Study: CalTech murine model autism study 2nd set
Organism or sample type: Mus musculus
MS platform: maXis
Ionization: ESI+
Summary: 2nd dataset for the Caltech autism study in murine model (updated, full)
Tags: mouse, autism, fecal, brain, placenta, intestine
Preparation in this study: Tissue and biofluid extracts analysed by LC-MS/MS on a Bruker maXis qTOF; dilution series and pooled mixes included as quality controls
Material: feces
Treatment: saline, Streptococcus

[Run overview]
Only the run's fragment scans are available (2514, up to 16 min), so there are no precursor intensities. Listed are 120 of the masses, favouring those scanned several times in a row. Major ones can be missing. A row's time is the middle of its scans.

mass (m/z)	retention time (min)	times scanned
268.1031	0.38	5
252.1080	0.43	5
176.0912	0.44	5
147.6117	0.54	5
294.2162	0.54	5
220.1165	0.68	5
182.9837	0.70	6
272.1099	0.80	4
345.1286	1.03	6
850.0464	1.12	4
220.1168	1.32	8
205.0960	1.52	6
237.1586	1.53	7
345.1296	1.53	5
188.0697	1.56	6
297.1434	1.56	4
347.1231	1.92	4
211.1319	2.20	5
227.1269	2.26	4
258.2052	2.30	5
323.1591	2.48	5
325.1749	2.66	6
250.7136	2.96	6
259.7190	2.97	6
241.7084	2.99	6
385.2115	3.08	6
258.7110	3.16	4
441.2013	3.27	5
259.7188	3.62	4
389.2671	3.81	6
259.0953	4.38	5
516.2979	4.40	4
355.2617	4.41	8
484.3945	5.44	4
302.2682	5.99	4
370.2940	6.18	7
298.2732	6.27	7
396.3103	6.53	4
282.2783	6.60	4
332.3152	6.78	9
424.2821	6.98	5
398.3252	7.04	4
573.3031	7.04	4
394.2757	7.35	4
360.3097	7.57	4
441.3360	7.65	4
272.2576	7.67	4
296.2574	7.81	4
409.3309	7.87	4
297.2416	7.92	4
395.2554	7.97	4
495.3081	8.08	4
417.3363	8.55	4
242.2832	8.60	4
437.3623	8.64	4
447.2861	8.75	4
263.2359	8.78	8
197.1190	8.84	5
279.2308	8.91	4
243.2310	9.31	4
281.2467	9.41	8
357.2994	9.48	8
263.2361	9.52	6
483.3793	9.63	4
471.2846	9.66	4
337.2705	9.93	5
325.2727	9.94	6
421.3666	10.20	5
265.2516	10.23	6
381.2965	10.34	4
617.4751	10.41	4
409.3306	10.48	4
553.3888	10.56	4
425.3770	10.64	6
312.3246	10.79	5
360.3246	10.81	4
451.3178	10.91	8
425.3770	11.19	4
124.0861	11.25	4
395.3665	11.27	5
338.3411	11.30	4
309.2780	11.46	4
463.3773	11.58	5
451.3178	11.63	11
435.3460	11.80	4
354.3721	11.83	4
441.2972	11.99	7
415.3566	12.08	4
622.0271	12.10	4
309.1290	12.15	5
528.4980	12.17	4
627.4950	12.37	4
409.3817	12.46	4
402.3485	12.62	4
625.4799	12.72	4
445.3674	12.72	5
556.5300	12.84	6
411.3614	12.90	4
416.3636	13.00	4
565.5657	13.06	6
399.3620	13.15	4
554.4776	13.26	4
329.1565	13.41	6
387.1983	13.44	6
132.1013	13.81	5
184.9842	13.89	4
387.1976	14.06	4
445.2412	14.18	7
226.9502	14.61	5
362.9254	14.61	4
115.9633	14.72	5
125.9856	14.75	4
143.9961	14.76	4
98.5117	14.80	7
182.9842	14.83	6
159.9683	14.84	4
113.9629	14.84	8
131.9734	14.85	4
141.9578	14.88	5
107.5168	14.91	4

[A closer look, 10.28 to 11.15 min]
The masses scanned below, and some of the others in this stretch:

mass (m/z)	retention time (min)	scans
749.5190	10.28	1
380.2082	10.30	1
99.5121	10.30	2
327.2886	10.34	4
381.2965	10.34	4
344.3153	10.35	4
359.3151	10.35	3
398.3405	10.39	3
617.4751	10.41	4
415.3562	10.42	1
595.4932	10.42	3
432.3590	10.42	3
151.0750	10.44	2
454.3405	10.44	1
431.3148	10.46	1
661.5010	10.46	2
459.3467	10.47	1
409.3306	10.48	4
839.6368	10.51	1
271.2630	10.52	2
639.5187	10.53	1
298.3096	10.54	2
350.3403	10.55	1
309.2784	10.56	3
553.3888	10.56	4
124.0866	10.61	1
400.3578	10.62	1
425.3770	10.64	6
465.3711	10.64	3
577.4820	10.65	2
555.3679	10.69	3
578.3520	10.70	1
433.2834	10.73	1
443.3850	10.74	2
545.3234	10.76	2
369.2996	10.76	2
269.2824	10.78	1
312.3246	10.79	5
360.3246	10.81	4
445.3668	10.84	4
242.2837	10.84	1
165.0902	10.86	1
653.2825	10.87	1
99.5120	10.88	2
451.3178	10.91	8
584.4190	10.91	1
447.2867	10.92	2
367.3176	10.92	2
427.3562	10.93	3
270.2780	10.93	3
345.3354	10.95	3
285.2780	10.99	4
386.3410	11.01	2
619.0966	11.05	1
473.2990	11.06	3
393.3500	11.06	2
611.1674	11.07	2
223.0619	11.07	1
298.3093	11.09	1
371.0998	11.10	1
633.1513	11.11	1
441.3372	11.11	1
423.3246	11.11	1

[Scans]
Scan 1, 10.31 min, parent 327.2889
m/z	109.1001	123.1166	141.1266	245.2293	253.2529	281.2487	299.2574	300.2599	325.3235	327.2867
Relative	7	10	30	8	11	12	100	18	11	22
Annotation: Ion formula C20H39O3+; adduct and structure open. This ion alone may not settle the call. Confidence 0.92.
Annotated peaks: 109.1001 = C8H13+; 123.1166 = C9H15+; 141.1266 = C9H17O+; 299.2574 = C18H35O3+ loss of C2H4; 327.2867 = C20H39O3+ (precursor)

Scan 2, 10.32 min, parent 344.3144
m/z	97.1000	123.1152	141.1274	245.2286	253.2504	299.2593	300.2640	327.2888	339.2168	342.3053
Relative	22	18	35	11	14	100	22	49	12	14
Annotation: Best ion formula, uncertain: C20H42NO3+.

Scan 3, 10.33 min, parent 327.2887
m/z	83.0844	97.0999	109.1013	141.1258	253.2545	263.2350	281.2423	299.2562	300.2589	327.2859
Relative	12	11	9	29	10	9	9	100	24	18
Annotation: Ion formula C20H39O3+; adduct and structure open. This ion alone may not settle the call. Confidence 0.95.
Annotated peaks: 83.0844 = C6H11+; 97.0999 = C7H13+; 109.1013 = C8H13+; 141.1258 = C9H17O+; 263.2350 = C18H31O+; 299.2562 = C18H35O3+ loss of C2H4; 327.2859 = C20H39O3+ (precursor)

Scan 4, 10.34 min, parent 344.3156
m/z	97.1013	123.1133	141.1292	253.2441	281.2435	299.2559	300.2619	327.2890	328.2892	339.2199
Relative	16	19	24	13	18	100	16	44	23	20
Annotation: Ion formula C20H42NO3+; adduct and structure open. Confidence 0.97.
Chance of each structure for C20H38O3 [M+NH4]+: ethyl 3-oxooctadecanoate, CCCCCCCCCCCCCCCC(=O)CC(=O)OCC 0.14; ethyl 10-oxooctadecanoate, CCCCCCCCC(=O)CCCCCCCCC(=O)OCC 0.04; none of these 0.82
Annotated peaks: 97.1013 = C7H13+; 299.2559 = C18H35O3+ loss of C2H7N; 327.2890 = C20H39O3+ loss of NH3

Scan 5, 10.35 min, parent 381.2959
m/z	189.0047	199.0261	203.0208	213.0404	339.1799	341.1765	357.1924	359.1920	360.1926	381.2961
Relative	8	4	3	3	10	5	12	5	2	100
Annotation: Ion formula C21H42NaO4+; adduct and structure open. This ion alone may not settle the call.

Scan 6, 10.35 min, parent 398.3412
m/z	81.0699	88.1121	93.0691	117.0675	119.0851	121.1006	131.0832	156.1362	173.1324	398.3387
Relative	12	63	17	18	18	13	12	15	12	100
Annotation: Ion formula C27H44NO+; adduct and structure open. Confidence 0.97.
Annotated peaks: 81.0699 = C6H9+; 88.1121 = C5H14N+; 93.0691 = C7H9+; 119.0851 = C9H11+; 121.1006 = C9H13+; 173.1324 = C13H17+; 398.3387 = C27H44NO+ (precursor)

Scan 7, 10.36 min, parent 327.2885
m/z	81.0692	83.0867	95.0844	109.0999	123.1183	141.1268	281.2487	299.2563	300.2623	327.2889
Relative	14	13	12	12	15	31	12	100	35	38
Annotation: Ion formula C20H39O3+; adduct and structure open. This ion alone may not settle the call. Confidence 0.93.
Annotated peaks: 81.0692 = C6H9+; 95.0844 = C7H11+; 109.0999 = C8H13+; 141.1268 = C9H17O+; 299.2563 = C18H35O3+ loss of C2H4; 327.2889 = C20H39O3+ (precursor)

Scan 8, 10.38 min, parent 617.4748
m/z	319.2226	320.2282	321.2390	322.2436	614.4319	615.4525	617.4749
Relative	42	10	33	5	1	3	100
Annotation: C36H66NaO6+; most likely C36H66O6 as [M+Na]+. No structure assigned. Confidence 0.77.
Annotated peaks: 319.2226 = C18H32NaO3+; 321.2390 = C18H34NaO3+; 617.4749 = C36H66NaO6+ (precursor)

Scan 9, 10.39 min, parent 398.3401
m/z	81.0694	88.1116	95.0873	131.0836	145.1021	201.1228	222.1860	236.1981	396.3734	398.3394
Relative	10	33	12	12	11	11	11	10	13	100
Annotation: Ion formula C27H44NO+; adduct and structure open.

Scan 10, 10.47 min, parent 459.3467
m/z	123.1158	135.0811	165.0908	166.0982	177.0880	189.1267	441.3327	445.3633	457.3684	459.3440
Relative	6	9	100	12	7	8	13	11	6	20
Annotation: C29H47O4+; most likely C29H46O4 as [M+H]+. No structure assigned. Confidence 0.80.
Annotated peaks: 123.1158 = C9H15+; 165.0908 = C10H13O2+; 166.0982 = C10H14O2+•; 189.1267 = C13H17O+; 441.3327 = C29H45O3+ loss of H2O; 459.3440 = C29H47O4+ (precursor)

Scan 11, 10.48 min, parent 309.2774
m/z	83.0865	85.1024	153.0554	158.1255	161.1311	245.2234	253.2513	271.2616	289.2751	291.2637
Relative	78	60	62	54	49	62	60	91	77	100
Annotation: Ion formula C20H37O2+; adduct and structure open.

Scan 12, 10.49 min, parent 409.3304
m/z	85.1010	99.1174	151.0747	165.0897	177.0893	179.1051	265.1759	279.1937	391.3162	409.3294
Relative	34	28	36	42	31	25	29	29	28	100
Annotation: Best ion formula, uncertain: C25H45O4+. This scan alone may not settle the call. Confidence 0.78.
Annotated peaks: 85.1010 = C6H13+; 151.0747 = C9H11O2+; 165.0897 = C10H13O2+; 177.0893 = C11H13O2+; 179.1051 = C11H15O2+; 279.1937 = C17H27O3+; 409.3294 = C25H45O4+ (precursor)

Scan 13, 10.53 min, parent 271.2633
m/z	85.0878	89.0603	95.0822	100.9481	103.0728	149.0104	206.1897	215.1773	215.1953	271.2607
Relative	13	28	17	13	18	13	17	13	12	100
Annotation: Best ion formula, uncertain: C17H35O2+. This scan alone may not settle the call. Much of the strong signal is not assigned to this ion.

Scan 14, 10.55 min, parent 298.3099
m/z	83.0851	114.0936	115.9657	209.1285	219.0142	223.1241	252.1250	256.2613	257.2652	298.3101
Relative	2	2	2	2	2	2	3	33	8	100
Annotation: C19H40NO+; most likely C19H39NO as [M+H]+. No structure assigned. Confidence 0.93.
Chance of each structure for C19H39NO [M+H]+: Hexadecanoic acid propylamide, CCCCCCCCCCCCCCCC(=O)NCCC 0.20; Palmitoylisopropylamide, CCCCCCCCCCCCCCCC(=O)NC(C)C 0.04; none of these 0.76
Annotated peaks: 83.0851 = C6H11+; 256.2613 = C16H34NO+ loss of C3H6; 298.3101 = C19H40NO+ (precursor)

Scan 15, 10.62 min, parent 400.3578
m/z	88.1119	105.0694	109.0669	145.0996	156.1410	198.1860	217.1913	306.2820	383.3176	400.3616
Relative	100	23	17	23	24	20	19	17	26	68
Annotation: Small ions: 105.0694 C8H9+, 88.1119 C5H14N+. Candidate ion formulas, none certain: C27H46NO+, score 0.25.

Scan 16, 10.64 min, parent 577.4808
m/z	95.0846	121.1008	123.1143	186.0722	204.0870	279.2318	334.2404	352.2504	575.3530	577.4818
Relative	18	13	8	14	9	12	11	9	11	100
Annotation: Best ion formula, uncertain: C36H65O5+.

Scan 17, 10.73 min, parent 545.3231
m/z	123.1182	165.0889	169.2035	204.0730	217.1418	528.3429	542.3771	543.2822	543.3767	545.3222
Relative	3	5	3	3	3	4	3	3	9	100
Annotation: No annotation.

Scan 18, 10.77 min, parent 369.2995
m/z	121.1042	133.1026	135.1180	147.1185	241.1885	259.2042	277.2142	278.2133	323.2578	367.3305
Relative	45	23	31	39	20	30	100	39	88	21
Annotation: Best ion formula, uncertain: C22H41O4+. Much of the strong signal is not assigned to this ion.

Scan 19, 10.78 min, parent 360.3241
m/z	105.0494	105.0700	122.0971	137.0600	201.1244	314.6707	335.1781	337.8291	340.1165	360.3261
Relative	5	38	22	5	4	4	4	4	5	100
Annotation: Best ion formula, uncertain: C24H42NO+.

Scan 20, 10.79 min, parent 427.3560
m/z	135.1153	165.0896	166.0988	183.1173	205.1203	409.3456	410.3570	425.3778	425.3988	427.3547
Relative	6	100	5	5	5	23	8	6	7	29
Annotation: C29H47O2+; most likely C29H46O2 as [M+H]+. No structure assigned. Confidence 0.93.
Chance of each structure for C29H46O2 [M+H]+: CC(C)=CCCC(C)=CCCC(C)CCCC1(C)CCc2c(C)c(O)c(C)c(C)c2O1 0.21; Cc1c(C)c2c(c(C)c1O)CCC(C)(CCCC(C)CC=CC(C)C=CCC(C)C)O2 0.05; C=CC(C(C)CCC=C(C)CCCC(C)C)C1(C)CCc2c(C)c(O)c(C)c(C)c2O1 0.04; none of these 0.70
Annotated peaks: 135.1153 = C10H15+; 165.0896 = C10H13O2+; 205.1203 = C13H17O2+; 409.3456 = C29H45O+ loss of H2O; 427.3547 = C29H47O2+ (precursor)

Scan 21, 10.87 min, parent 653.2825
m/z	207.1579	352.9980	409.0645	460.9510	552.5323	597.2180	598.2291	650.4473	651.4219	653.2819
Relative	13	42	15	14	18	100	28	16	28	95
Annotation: Mass differences fit C4H8 to 597.2180.

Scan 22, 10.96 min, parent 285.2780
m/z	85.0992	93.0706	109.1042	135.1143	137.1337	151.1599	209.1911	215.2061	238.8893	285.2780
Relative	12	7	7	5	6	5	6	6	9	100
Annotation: Best ion formula, uncertain: C18H37O2+.

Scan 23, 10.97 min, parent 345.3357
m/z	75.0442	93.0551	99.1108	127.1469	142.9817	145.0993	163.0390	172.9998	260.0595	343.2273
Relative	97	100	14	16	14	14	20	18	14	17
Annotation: Best ion formula, uncertain: C21H45O3+.

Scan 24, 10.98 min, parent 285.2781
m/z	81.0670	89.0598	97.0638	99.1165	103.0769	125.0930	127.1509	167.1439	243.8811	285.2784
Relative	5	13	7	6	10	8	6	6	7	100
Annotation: Ion formula C18H37O2+; adduct and structure open.

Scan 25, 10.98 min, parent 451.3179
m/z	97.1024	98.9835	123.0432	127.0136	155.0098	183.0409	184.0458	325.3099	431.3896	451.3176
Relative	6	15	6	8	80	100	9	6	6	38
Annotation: Candidate ion formulas, none certain: C23H48O6P+, score 0.43.

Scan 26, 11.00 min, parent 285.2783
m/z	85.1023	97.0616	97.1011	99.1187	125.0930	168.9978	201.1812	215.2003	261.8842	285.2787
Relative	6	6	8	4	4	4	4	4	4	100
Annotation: Ion formula C18H37O2+; adduct and structure open.

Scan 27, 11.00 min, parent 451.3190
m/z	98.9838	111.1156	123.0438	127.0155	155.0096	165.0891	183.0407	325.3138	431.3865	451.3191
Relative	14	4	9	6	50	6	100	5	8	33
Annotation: Small ions: 123.0438 C7H7O2+. Candidate ion formulas, none certain: C23H48O6P+, score 0.14.

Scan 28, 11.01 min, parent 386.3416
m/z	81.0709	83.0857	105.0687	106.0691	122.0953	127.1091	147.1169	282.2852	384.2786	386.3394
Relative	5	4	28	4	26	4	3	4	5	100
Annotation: Probably FA 18:1 amide of phenethylamine, C26H43NO, as [M+H]+. Confidence 0.75.
Annotated peaks: 83.0857 = C6H11+; 105.0687 = C8H9+; 122.0953 = C8H12N+; 147.1169 = C11H15+; 386.3394 = C26H44NO+ (precursor)

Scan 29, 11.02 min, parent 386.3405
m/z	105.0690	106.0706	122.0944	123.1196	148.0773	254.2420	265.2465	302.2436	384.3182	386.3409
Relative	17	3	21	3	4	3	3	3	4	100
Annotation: C26H44NO+; most likely C26H43NO as [M+H]+. No structure assigned.

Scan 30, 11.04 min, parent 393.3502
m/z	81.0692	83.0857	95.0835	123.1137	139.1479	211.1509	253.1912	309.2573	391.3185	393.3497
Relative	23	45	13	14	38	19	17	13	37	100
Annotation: Best ion formula, uncertain: C29H45+.

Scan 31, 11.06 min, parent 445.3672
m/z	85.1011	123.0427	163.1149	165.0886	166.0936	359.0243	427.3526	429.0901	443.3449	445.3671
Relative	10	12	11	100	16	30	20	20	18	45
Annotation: Ion formula C29H49O3+; adduct and structure open. Much of the strong signal is not assigned to this ion.

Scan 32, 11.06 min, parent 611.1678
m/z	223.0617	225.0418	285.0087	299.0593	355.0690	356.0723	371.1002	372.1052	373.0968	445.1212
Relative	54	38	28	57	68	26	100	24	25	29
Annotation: Likely siloxane background ion. Confidence 0.95.

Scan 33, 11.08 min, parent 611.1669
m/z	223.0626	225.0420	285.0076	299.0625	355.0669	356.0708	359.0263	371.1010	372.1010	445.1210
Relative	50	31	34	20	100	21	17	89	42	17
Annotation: Likely siloxane background ion. Confidence 0.95.

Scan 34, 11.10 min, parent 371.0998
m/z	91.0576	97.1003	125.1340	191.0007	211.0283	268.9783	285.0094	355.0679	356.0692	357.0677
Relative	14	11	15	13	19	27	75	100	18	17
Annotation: Small ions: 97.1003 C7H13+.

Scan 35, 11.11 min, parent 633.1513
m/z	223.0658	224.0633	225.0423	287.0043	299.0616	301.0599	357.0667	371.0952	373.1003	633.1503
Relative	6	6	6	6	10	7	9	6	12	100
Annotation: No confident match or formula.

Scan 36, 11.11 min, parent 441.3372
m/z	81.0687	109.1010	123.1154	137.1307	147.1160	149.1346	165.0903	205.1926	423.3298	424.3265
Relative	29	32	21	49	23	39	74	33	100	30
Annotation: Small ions: 147.1160 C11H15+, 109.1010 C8H13+.

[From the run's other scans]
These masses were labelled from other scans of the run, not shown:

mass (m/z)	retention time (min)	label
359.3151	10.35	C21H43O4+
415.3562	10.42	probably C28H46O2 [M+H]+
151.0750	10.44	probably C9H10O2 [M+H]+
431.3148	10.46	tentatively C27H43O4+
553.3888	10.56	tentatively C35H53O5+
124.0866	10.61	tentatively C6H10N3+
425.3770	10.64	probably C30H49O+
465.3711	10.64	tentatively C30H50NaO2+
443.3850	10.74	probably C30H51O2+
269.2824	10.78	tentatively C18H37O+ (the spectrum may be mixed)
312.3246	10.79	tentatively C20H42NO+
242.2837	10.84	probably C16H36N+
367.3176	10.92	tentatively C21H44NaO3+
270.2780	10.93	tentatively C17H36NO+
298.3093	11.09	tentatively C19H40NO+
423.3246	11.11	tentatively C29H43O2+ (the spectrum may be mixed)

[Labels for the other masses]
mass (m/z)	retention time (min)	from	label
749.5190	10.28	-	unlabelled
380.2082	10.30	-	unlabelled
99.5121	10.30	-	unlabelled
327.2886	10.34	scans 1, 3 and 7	probably C20H39O3+
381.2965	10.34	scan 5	probably C21H42NaO4+
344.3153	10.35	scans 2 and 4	tentatively C20H42NO3+
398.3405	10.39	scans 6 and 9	C27H44NO+
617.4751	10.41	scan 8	probably C36H66O6 [M+Na]+
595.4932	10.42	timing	probably [M+H]+ of the molecule that gives 617.4751 (C36H66O6)
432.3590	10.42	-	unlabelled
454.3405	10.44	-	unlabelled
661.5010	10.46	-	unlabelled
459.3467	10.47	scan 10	probably C29H46O4 [M+H]+
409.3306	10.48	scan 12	tentatively C25H45O4+
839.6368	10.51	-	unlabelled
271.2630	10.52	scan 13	tentatively C17H35O2+ (the spectrum may be mixed)
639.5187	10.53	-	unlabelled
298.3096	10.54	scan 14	probably C19H39NO [M+H]+
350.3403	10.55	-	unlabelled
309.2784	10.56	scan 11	probably C20H37O2+
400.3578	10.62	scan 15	unlabelled
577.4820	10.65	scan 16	tentatively C36H65O5+
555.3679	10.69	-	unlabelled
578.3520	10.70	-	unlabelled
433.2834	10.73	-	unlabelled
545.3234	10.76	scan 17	unlabelled
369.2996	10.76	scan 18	tentatively C22H41O4+ (the spectrum may be mixed)
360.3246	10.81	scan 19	tentatively C24H42NO+
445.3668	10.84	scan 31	probably C29H49O3+ (the spectrum may be mixed)
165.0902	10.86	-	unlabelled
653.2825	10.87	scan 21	unlabelled
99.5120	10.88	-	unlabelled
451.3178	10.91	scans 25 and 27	unlabelled
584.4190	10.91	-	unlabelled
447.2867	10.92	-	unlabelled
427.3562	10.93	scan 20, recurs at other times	probably C29H46O2 [M+H]+ (perhaps background, or a peak's tail)
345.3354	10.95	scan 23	tentatively C21H45O3+
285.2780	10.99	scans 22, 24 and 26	tentatively C18H37O2+
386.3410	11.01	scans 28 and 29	likely FA 18:1 amide of phenethylamine, C26H43NO [M+H]+
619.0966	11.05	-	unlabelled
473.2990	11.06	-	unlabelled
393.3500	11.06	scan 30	tentatively C29H45+
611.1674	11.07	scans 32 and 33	probably a siloxane background ion
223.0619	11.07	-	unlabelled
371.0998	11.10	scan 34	unlabelled
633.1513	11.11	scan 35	unlabelled
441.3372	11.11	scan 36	unlabelled

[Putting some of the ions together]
- At 10.41 min, 2 masses probably come from one molecule, C36H66O6: 617.4751 [M+Na]+ and 595.4932 [M+H]+.